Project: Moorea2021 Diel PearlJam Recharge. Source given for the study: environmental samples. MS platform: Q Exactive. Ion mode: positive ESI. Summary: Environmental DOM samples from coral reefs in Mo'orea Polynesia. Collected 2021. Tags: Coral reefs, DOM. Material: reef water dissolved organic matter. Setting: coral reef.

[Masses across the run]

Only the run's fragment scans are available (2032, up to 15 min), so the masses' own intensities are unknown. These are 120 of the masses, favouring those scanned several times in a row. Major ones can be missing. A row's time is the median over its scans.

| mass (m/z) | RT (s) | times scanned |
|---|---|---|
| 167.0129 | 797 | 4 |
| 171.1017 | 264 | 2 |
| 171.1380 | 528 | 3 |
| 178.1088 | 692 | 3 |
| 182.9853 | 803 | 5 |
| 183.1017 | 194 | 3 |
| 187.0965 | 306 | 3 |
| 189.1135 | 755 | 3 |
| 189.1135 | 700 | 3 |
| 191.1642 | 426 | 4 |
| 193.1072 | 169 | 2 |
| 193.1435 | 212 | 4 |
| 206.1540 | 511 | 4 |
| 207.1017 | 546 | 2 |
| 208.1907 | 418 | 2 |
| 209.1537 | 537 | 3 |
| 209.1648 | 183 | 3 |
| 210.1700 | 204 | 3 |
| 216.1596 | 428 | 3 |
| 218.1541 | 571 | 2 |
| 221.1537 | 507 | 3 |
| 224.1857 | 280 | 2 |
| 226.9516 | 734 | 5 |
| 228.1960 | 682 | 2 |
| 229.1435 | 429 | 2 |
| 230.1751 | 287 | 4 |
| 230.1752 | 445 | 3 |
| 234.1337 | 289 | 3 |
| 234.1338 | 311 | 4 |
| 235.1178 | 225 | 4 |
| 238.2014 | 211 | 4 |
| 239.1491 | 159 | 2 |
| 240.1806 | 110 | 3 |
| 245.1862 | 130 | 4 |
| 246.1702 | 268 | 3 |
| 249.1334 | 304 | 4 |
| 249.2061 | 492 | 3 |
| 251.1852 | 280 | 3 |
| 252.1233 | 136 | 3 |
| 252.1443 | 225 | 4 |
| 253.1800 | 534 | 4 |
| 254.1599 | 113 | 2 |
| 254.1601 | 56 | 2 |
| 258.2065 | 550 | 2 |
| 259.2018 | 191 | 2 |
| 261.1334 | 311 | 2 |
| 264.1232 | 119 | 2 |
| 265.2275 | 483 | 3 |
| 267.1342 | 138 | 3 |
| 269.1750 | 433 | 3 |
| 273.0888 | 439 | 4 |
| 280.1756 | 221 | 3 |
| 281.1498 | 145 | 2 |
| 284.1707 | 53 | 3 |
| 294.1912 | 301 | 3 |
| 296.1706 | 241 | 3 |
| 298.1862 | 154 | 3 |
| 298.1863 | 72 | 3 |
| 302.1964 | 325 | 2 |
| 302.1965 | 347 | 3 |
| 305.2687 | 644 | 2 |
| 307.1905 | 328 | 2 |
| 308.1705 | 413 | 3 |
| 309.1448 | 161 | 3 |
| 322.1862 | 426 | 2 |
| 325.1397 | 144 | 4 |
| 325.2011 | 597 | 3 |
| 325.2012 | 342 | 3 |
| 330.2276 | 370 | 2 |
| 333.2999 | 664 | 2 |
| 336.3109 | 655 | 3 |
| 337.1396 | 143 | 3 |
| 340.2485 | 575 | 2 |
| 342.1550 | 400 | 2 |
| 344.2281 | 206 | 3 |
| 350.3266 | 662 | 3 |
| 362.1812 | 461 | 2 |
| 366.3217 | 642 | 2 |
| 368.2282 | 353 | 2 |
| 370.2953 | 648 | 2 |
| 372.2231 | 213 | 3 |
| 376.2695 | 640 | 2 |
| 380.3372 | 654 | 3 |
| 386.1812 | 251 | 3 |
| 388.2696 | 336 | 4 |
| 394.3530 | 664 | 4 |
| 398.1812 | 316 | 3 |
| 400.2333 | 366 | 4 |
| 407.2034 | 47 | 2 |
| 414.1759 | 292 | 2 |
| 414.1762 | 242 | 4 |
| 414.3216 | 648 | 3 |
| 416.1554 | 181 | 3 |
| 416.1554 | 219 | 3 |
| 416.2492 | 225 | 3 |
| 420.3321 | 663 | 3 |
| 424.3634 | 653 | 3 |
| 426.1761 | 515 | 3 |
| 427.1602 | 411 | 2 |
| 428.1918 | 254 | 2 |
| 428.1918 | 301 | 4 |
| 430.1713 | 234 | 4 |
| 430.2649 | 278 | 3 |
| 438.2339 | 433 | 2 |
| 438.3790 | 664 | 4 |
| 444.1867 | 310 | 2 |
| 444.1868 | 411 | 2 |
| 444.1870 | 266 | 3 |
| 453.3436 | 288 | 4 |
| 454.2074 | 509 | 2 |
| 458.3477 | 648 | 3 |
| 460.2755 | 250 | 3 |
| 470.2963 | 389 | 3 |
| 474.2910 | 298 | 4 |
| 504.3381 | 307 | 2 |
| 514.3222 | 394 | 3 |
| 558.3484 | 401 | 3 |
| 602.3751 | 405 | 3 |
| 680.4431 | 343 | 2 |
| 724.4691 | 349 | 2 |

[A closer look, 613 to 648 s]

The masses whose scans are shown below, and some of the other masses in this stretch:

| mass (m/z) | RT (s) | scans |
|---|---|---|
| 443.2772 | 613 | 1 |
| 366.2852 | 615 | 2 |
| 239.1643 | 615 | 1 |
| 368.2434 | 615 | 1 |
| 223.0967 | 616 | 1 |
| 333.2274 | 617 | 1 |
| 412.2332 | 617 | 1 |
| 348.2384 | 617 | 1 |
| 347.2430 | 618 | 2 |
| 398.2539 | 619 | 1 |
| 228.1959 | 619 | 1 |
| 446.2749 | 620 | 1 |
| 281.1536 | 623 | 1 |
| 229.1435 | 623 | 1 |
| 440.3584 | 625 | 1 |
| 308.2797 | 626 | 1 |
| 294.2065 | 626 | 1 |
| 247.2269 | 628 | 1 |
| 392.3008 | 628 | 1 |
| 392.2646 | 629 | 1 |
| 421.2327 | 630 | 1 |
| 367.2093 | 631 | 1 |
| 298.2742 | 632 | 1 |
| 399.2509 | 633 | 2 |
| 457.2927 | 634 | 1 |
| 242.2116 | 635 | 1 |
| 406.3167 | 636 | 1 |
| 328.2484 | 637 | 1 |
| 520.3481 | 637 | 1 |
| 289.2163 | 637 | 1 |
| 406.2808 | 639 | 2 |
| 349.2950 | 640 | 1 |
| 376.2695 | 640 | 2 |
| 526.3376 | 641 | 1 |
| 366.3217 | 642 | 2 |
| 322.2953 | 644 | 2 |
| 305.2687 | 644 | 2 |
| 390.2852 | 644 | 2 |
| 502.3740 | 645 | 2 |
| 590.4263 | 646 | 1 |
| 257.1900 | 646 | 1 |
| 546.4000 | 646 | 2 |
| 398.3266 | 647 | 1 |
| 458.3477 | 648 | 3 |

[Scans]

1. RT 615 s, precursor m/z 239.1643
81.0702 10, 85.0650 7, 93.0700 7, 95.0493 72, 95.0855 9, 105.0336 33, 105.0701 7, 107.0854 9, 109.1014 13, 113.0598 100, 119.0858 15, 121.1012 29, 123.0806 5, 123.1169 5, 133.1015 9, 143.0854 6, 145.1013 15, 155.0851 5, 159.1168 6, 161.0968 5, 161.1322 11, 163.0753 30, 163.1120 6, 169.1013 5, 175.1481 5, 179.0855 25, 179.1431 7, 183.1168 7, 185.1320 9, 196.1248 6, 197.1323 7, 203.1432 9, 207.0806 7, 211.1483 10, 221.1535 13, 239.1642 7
Ion formula C14H23O3+; adduct and structure open. (p = 1.00).
Peak assignments:
81.0702 C6H9+
85.0650 C5H9O+
93.0700 C7H9+
95.0493 C6H7O+
95.0855 C7H11+
105.0336 C7H5O+
105.0701 C8H9+
107.0854 C8H11+
109.1014 C8H13+
113.0598 C6H9O2+
119.0858 C9H11+
121.1012 C9H13+
123.0806 C8H11O+
123.1169 C9H15+
133.1015 C10H13+
143.0854 C11H11+
145.1013 C11H13+
155.0851 C12H11+
159.1168 C12H15+
161.0968 C11H13O+
161.1322 C12H17+
163.1120 C11H15O+
169.1013 C13H13+
175.1481 C13H19+
179.1431 C12H19O+
185.1320 C14H17+
203.1432 C14H19O+
221.1535 C14H21O2+
239.1642 C14H23O3+ (precursor)

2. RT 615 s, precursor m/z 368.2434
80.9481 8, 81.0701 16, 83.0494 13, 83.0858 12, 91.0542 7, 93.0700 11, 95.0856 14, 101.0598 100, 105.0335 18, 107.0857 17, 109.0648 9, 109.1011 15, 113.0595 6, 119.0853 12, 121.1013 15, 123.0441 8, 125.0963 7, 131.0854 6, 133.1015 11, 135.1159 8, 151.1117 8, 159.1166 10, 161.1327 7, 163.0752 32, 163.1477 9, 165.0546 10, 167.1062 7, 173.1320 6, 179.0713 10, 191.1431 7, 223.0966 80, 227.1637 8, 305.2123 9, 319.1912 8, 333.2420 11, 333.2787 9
Likely formula C20H30O5 ([M+NH4]+, ion C20H34NO5+). (p = 0.94).
Peak assignments:
81.0701 C6H9+
83.0494 C5H7O+
83.0858 C6H11+
91.0542 C7H7+
93.0700 C7H9+
95.0856 C7H11+
101.0598 C5H9O2+
105.0335 C7H5O+
107.0857 C8H11+
109.0648 C7H9O+
109.1011 C8H13+
113.0595 C6H9O2+
119.0853 C9H11+
121.1013 C9H13+
123.0441 C7H7O2+
125.0963 C8H13O+
131.0854 C10H11+
133.1015 C10H13+
151.1117 C10H15O+
159.1166 C12H15+
161.1327 C12H17+
163.0752 C10H11O2+
163.1477 C12H19+
165.0546 C9H9O3+
167.1062 C10H15O2+
173.1320 C13H17+
179.0713 C10H11O3+
191.1431 C13H19O+
223.0966 C12H15O4+
227.1637 C13H23O3+
305.2123 C19H29O3+
319.1912 C19H27O4+

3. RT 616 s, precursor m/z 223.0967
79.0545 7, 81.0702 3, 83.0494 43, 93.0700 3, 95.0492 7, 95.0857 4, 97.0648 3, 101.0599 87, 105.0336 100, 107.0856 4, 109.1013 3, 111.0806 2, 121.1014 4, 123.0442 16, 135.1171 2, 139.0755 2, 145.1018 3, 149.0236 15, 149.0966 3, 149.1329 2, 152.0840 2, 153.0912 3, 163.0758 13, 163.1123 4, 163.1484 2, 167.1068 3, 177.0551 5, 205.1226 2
Ion formula C12H15O4+; adduct and structure open. (p = 1.00). Class: Benzene and substituted derivatives.
Peak assignments:
79.0545 C6H7+
83.0494 C5H7O+
95.0492 C6H7O+
101.0599 C5H9O2+
105.0336 C7H5O+
121.1014 C9H13+
123.0442 C7H7O2+
149.0236 C8H5O3+
163.0758 C10H11O2+
177.0551 C10H9O3+

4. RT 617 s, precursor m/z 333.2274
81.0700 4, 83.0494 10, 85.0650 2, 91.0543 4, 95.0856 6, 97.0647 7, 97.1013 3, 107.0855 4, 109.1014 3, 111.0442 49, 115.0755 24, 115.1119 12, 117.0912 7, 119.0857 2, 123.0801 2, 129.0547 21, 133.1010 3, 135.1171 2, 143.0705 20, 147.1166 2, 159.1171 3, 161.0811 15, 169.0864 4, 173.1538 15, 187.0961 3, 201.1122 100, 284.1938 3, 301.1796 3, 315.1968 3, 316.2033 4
Likely formula C17H32O6 ([M+H]+, ion C17H33O6+). (p = 0.98).
Peak assignments:
83.0494 C5H7O+
91.0543 C7H7+
95.0856 C7H11+
97.0647 C6H9O+
107.0855 C8H11+
111.0442 C6H7O2+
115.0755 C6H11O2+
115.1119 C7H15O+
117.0912 C6H13O2+
129.0547 C6H9O3+
143.0705 C7H11O3+
161.0811 C7H13O4+
169.0864 C9H13O3+
173.1538 C10H21O2+
201.1122 C10H17O4+

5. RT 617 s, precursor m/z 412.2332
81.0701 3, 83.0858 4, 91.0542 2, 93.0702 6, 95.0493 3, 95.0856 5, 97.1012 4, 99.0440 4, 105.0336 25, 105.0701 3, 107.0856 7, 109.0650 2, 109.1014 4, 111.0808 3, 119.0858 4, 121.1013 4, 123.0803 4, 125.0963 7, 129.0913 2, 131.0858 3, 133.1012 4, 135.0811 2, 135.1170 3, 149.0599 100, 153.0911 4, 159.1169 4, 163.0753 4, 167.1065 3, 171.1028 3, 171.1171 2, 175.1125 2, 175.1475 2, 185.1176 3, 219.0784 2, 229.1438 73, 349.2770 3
Likely formula C21H30O7 ([M+NH4]+, ion C21H34NO7+). (p = 0.95). Class: Benzene and substituted derivatives.
Structure candidates for C21H30O7 [M+NH4]+, most likely first:
O=C(O)CCCCCCCCC(=O)OCCOCCOC(=O)c1ccccc1 (in silico) (12%)
not listed (88%)
Peak assignments:
93.0702 C7H9+
95.0856 C7H11+
97.1012 C7H13+
105.0336 C7H5O+
107.0856 C8H11+
125.0963 C8H13O+
149.0599 C9H9O2+
159.1169 C12H15+
229.1438 C12H21O4+

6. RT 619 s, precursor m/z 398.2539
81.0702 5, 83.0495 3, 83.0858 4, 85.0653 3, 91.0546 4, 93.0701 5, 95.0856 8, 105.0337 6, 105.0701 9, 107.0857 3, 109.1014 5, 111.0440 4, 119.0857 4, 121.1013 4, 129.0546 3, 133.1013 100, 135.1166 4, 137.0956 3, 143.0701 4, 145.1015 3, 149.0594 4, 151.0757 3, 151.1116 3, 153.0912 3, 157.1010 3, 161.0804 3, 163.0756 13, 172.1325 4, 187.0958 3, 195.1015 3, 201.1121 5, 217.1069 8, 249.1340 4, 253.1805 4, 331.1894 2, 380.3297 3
Likely formula C21H32O6 ([M+NH4]+, ion C21H36NO6+). (p = 0.91).
Peak assignments:
81.0702 C6H9+
91.0546 C7H7+
93.0701 C7H9+
95.0856 C7H11+
105.0337 C7H5O+
105.0701 C8H9+
109.1014 C8H13+
111.0440 C6H7O2+
133.1013 C10H13+
143.0701 C7H11O3+
163.0756 C10H11O2+
201.1121 C10H17O4+
217.1069 C10H17O5+
253.1805 C15H25O3+

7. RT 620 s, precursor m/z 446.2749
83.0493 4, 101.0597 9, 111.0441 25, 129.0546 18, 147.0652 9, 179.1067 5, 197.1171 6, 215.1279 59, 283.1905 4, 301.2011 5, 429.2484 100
Ion formula C22H40NO8+; adduct and structure open. (p = 1.00).
Peak assignments:
101.0597 C5H9O2+
111.0441 C6H7O2+
129.0546 C6H9O3+
147.0652 C6H11O4+
179.1067 C11H15O2+
197.1171 C11H17O3+
215.1279 C11H19O4+
283.1905 C16H27O4+
301.2011 C16H29O5+
429.2484 C22H37O8+

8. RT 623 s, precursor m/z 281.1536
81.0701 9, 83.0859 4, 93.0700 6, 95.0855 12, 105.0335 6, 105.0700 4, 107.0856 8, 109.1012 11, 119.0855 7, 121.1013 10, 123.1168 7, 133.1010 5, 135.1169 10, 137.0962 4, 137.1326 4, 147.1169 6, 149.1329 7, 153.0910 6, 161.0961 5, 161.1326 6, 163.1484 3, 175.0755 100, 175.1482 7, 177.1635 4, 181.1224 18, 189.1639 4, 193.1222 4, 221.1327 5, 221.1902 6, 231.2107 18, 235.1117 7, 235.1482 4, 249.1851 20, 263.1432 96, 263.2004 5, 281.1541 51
Ion formula C19H21O2+; adduct and structure open. (p = 0.99).
Peak assignments:
81.0701 C6H9+
93.0700 C7H9+
95.0855 C7H11+
105.0335 C7H5O+
107.0856 C8H11+
109.1012 C8H13+
119.0855 C9H11+
121.1013 C9H13+
123.1168 C9H15+
133.1010 C10H13+
135.1169 C10H15+
147.1169 C11H15+
149.1329 C11H17+
153.0910 C9H13O2+
161.0961 C11H13O+
161.1326 C12H17+
175.0755 C11H11O2+
181.1224 C11H17O2+
221.1327 C17H17+
235.1117 C17H15O+
235.1482 C18H19+
263.1432 C19H19O+
281.1541 C19H21O2+ (precursor)

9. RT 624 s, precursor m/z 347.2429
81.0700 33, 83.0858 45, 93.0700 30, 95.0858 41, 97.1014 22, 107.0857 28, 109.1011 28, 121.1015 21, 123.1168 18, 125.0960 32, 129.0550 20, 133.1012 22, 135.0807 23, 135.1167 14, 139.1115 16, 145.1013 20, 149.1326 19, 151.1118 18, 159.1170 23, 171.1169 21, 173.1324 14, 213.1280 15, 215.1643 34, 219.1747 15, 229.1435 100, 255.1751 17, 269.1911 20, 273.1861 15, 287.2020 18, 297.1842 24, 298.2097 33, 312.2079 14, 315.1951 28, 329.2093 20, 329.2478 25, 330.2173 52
Ion formula C18H35O6+; adduct and structure open. Another ion of the same compound would help confirm this. (p = 0.97).
Peak assignments:
81.0700 C6H9+
83.0858 C6H11+
93.0700 C7H9+
95.0858 C7H11+
97.1014 C7H13+
107.0857 C8H11+
109.1011 C8H13+
121.1015 C9H13+
123.1168 C9H15+
125.0960 C8H13O+
129.0550 C6H9O3+
133.1012 C10H13+
135.0807 C9H11O+
135.1167 C10H15+
139.1115 C9H15O+
145.1013 C11H13+
149.1326 C11H17+
151.1118 C10H15O+
159.1170 C12H15+
171.1169 C13H15+
173.1324 C13H17+
215.1643 C12H23O3+
219.1747 C15H23O+
229.1435 C12H21O4+

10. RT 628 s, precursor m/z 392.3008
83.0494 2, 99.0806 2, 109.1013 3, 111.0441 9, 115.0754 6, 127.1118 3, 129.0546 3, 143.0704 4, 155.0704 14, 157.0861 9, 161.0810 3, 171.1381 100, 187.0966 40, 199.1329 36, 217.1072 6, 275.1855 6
Likely formula C20H38O6 ([M+NH4]+, ion C20H42NO6+). (p = 0.96).
Peak assignments:
111.0441 C6H7O2+
115.0754 C6H11O2+
155.0704 C8H11O3+
157.0861 C8H13O3+
171.1381 C10H19O2+
187.0966 C9H15O4+
199.1329 C11H19O3+
275.1855 C14H27O5+

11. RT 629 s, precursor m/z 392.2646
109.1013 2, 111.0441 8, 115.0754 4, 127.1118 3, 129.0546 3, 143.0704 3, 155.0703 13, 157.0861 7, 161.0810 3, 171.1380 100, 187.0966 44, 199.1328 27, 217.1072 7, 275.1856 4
Likely formula C19H34O7 ([M+NH4]+, ion C19H38NO7+). (p = 0.95).
Peak assignments:
111.0441 C6H7O2+
115.0754 C6H11O2+
155.0703 C8H11O3+
157.0861 C8H13O3+
171.1380 C10H19O2+
187.0966 C9H15O4+
199.1328 C11H19O3+
217.1072 C10H17O5+

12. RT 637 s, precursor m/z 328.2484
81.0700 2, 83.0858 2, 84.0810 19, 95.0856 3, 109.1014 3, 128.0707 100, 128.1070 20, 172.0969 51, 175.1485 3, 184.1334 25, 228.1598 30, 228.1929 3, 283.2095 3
Likely formula C18H33NO4 ([M+H]+, ion C18H34NO4+). (p = 0.81).
Peak assignments:
84.0810 C5H10N+
128.0707 C6H10NO2+
128.1070 C7H14NO+
172.0969 C8H14NO3+
184.1334 C10H18NO2+
228.1598 C12H22NO3+

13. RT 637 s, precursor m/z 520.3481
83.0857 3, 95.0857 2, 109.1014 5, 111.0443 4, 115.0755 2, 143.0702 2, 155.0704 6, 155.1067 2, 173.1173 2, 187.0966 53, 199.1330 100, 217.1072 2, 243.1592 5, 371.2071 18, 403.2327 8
Likely formula C26H46O9 ([M+NH4]+, ion C26H50NO9+). (p = 0.97).
Peak assignments:
109.1014 C8H13+
155.0704 C8H11O3+
187.0966 C9H15O4+
199.1330 C11H19O3+
243.1592 C13H23O4+
403.2327 C20H35O8+

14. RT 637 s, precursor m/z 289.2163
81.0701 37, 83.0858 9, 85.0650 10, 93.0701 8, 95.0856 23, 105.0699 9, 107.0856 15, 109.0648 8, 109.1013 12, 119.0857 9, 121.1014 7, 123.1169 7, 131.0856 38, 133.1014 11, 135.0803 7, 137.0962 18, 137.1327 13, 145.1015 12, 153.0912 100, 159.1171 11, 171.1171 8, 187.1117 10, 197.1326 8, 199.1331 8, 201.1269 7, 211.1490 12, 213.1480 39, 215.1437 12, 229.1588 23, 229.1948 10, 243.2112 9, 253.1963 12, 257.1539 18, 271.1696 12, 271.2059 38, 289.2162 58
Ion formula C19H29O2+; adduct and structure open. (p = 0.99).
Peak assignments:
81.0701 C6H9+
83.0858 C6H11+
85.0650 C5H9O+
93.0701 C7H9+
95.0856 C7H11+
105.0699 C8H9+
107.0856 C8H11+
109.0648 C7H9O+
109.1013 C8H13+
119.0857 C9H11+
121.1014 C9H13+
123.1169 C9H15+
131.0856 C10H11+
133.1014 C10H13+
135.0803 C9H11O+
137.0962 C9H13O+
137.1327 C10H17+
145.1015 C11H13+
153.0912 C9H13O2+
159.1171 C12H15+
171.1171 C13H15+
187.1117 C13H15O+
201.1269 C14H17O+
211.1490 C16H19+
215.1437 C15H19O+
229.1588 C16H21O+
229.1948 C17H25+
243.2112 C18H27+
253.1963 C19H25+
271.2059 C19H27O+
289.2162 C19H29O2+ (precursor)

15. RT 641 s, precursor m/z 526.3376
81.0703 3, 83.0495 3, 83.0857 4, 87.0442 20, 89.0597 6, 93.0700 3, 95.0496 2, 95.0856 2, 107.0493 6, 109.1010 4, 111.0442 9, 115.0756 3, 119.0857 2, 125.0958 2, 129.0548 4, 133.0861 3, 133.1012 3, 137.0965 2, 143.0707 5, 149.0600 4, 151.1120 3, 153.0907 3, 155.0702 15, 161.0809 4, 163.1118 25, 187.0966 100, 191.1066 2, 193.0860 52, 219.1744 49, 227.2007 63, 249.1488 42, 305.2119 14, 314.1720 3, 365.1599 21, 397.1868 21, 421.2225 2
Likely formula C28H44O8 ([M+NH4]+, ion C28H48NO8+). (p = 0.98). Class: Fatty Acyls.
Peak assignments:
87.0442 C4H7O2+
107.0493 C7H7O+
111.0442 C6H7O2+
129.0548 C6H9O3+
143.0707 C7H11O3+
155.0702 C8H11O3+
163.1118 C11H15O+
187.0966 C9H15O4+
193.0860 C11H13O3+
219.1744 C15H23O+
227.2007 C14H27O2+
249.1488 C15H21O3+
305.2119 C19H29O3+
397.1868 C20H29O8+

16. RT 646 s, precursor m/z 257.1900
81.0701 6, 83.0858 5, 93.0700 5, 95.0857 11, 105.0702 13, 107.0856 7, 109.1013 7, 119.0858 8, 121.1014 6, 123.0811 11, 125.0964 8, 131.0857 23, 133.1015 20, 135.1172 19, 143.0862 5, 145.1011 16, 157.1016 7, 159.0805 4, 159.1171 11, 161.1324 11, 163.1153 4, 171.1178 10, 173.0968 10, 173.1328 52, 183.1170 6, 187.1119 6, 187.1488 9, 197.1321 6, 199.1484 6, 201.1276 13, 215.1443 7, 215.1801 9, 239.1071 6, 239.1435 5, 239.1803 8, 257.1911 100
Ion formula C18H25O+; adduct and structure open. (p = 1.00).
Peak assignments:
81.0701 C6H9+
83.0858 C6H11+
93.0700 C7H9+
95.0857 C7H11+
105.0702 C8H9+
107.0856 C8H11+
109.1013 C8H13+
119.0858 C9H11+
121.1014 C9H13+
123.0811 C8H11O+
125.0964 C8H13O+
131.0857 C10H11+
133.1015 C10H13+
135.1172 C10H15+
143.0862 C11H11+
145.1011 C11H13+
157.1016 C12H13+
159.0805 C11H11O+
159.1171 C12H15+
161.1324 C12H17+
171.1178 C13H15+
173.0968 C12H13O+
173.1328 C13H17+
183.1170 C14H15+
187.1119 C13H15O+
187.1488 C14H19+
197.1321 C15H17+
199.1484 C15H19+
201.1276 C14H17O+
215.1801 C16H23+
239.1803 C18H23+
257.1911 C18H25O+ (precursor)

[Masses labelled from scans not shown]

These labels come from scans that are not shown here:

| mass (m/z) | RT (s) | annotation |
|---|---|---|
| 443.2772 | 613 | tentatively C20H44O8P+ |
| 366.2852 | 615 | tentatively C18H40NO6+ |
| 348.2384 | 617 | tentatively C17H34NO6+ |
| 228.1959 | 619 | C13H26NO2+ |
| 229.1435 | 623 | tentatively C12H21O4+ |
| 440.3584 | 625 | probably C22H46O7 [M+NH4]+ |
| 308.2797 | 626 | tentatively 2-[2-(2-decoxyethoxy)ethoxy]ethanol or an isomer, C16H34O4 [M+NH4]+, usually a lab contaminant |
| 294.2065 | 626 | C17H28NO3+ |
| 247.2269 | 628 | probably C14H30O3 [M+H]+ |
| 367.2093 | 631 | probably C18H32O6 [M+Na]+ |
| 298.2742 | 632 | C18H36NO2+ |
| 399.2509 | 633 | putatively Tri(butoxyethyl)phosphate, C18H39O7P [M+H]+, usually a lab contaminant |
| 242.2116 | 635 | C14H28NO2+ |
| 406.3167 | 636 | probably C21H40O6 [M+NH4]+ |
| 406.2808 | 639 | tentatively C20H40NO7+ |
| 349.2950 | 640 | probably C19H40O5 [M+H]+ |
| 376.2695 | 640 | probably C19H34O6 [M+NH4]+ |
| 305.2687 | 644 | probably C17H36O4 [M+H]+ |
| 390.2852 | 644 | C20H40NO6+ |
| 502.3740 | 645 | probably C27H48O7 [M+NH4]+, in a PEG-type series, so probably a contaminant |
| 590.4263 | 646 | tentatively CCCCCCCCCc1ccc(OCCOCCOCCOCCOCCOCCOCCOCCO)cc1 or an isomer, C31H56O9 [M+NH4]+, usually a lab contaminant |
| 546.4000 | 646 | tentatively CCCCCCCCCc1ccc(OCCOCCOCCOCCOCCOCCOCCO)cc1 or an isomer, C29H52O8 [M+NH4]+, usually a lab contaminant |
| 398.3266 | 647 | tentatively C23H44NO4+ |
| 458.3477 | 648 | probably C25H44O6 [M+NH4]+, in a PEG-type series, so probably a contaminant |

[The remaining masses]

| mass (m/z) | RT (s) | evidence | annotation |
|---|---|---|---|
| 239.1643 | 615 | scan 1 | C14H23O3+ |
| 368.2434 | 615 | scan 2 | probably C20H30O5 [M+NH4]+ |
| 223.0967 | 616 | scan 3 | C12H15O4+ |
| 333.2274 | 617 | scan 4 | probably C17H32O6 [M+H]+ |
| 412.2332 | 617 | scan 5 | probably C21H30O7 [M+NH4]+ |
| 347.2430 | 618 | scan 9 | probably C18H35O6+ |
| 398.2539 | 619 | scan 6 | probably C21H32O6 [M+NH4]+ |
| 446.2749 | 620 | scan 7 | C22H40NO8+ |
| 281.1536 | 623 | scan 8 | C19H21O2+ |
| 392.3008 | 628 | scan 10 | probably C20H38O6 [M+NH4]+ |
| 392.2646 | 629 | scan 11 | probably C19H34O7 [M+NH4]+ |
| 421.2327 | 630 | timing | probably [M+Na]+ of the molecule that gives 399.2509 (putatively Tri(butoxyethyl)phosphate), usually a lab contaminant |
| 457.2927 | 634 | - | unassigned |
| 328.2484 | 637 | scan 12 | probably C18H33NO4 [M+H]+ |
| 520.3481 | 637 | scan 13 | probably C26H46O9 [M+NH4]+ |
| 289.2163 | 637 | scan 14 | C19H29O2+ |
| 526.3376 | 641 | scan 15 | probably C28H44O8 [M+NH4]+ |
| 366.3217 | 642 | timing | probably [M+NH4]+ of the molecule that gives 349.2950 (C19H40O5) |
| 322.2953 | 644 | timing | probably [M+NH4]+ of the molecule that gives 305.2687 (C17H36O4) |
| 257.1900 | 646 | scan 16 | C18H25O+ |

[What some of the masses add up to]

- At 633 s, 2 masses probably come from one molecule, putatively Tri(butoxyethyl)phosphate (C18H39O7P), usually a lab contaminant: 399.2509 [M+H]+ and 421.2327 [M+Na]+.
- At 640 s, 2 masses probably come from one molecule, C19H40O5: 349.2950 [M+H]+ and 366.3217 [M+NH4]+.
- At 644 s, 2 masses probably come from one molecule, C17H36O4: 305.2687 [M+H]+ and 322.2953 [M+NH4]+.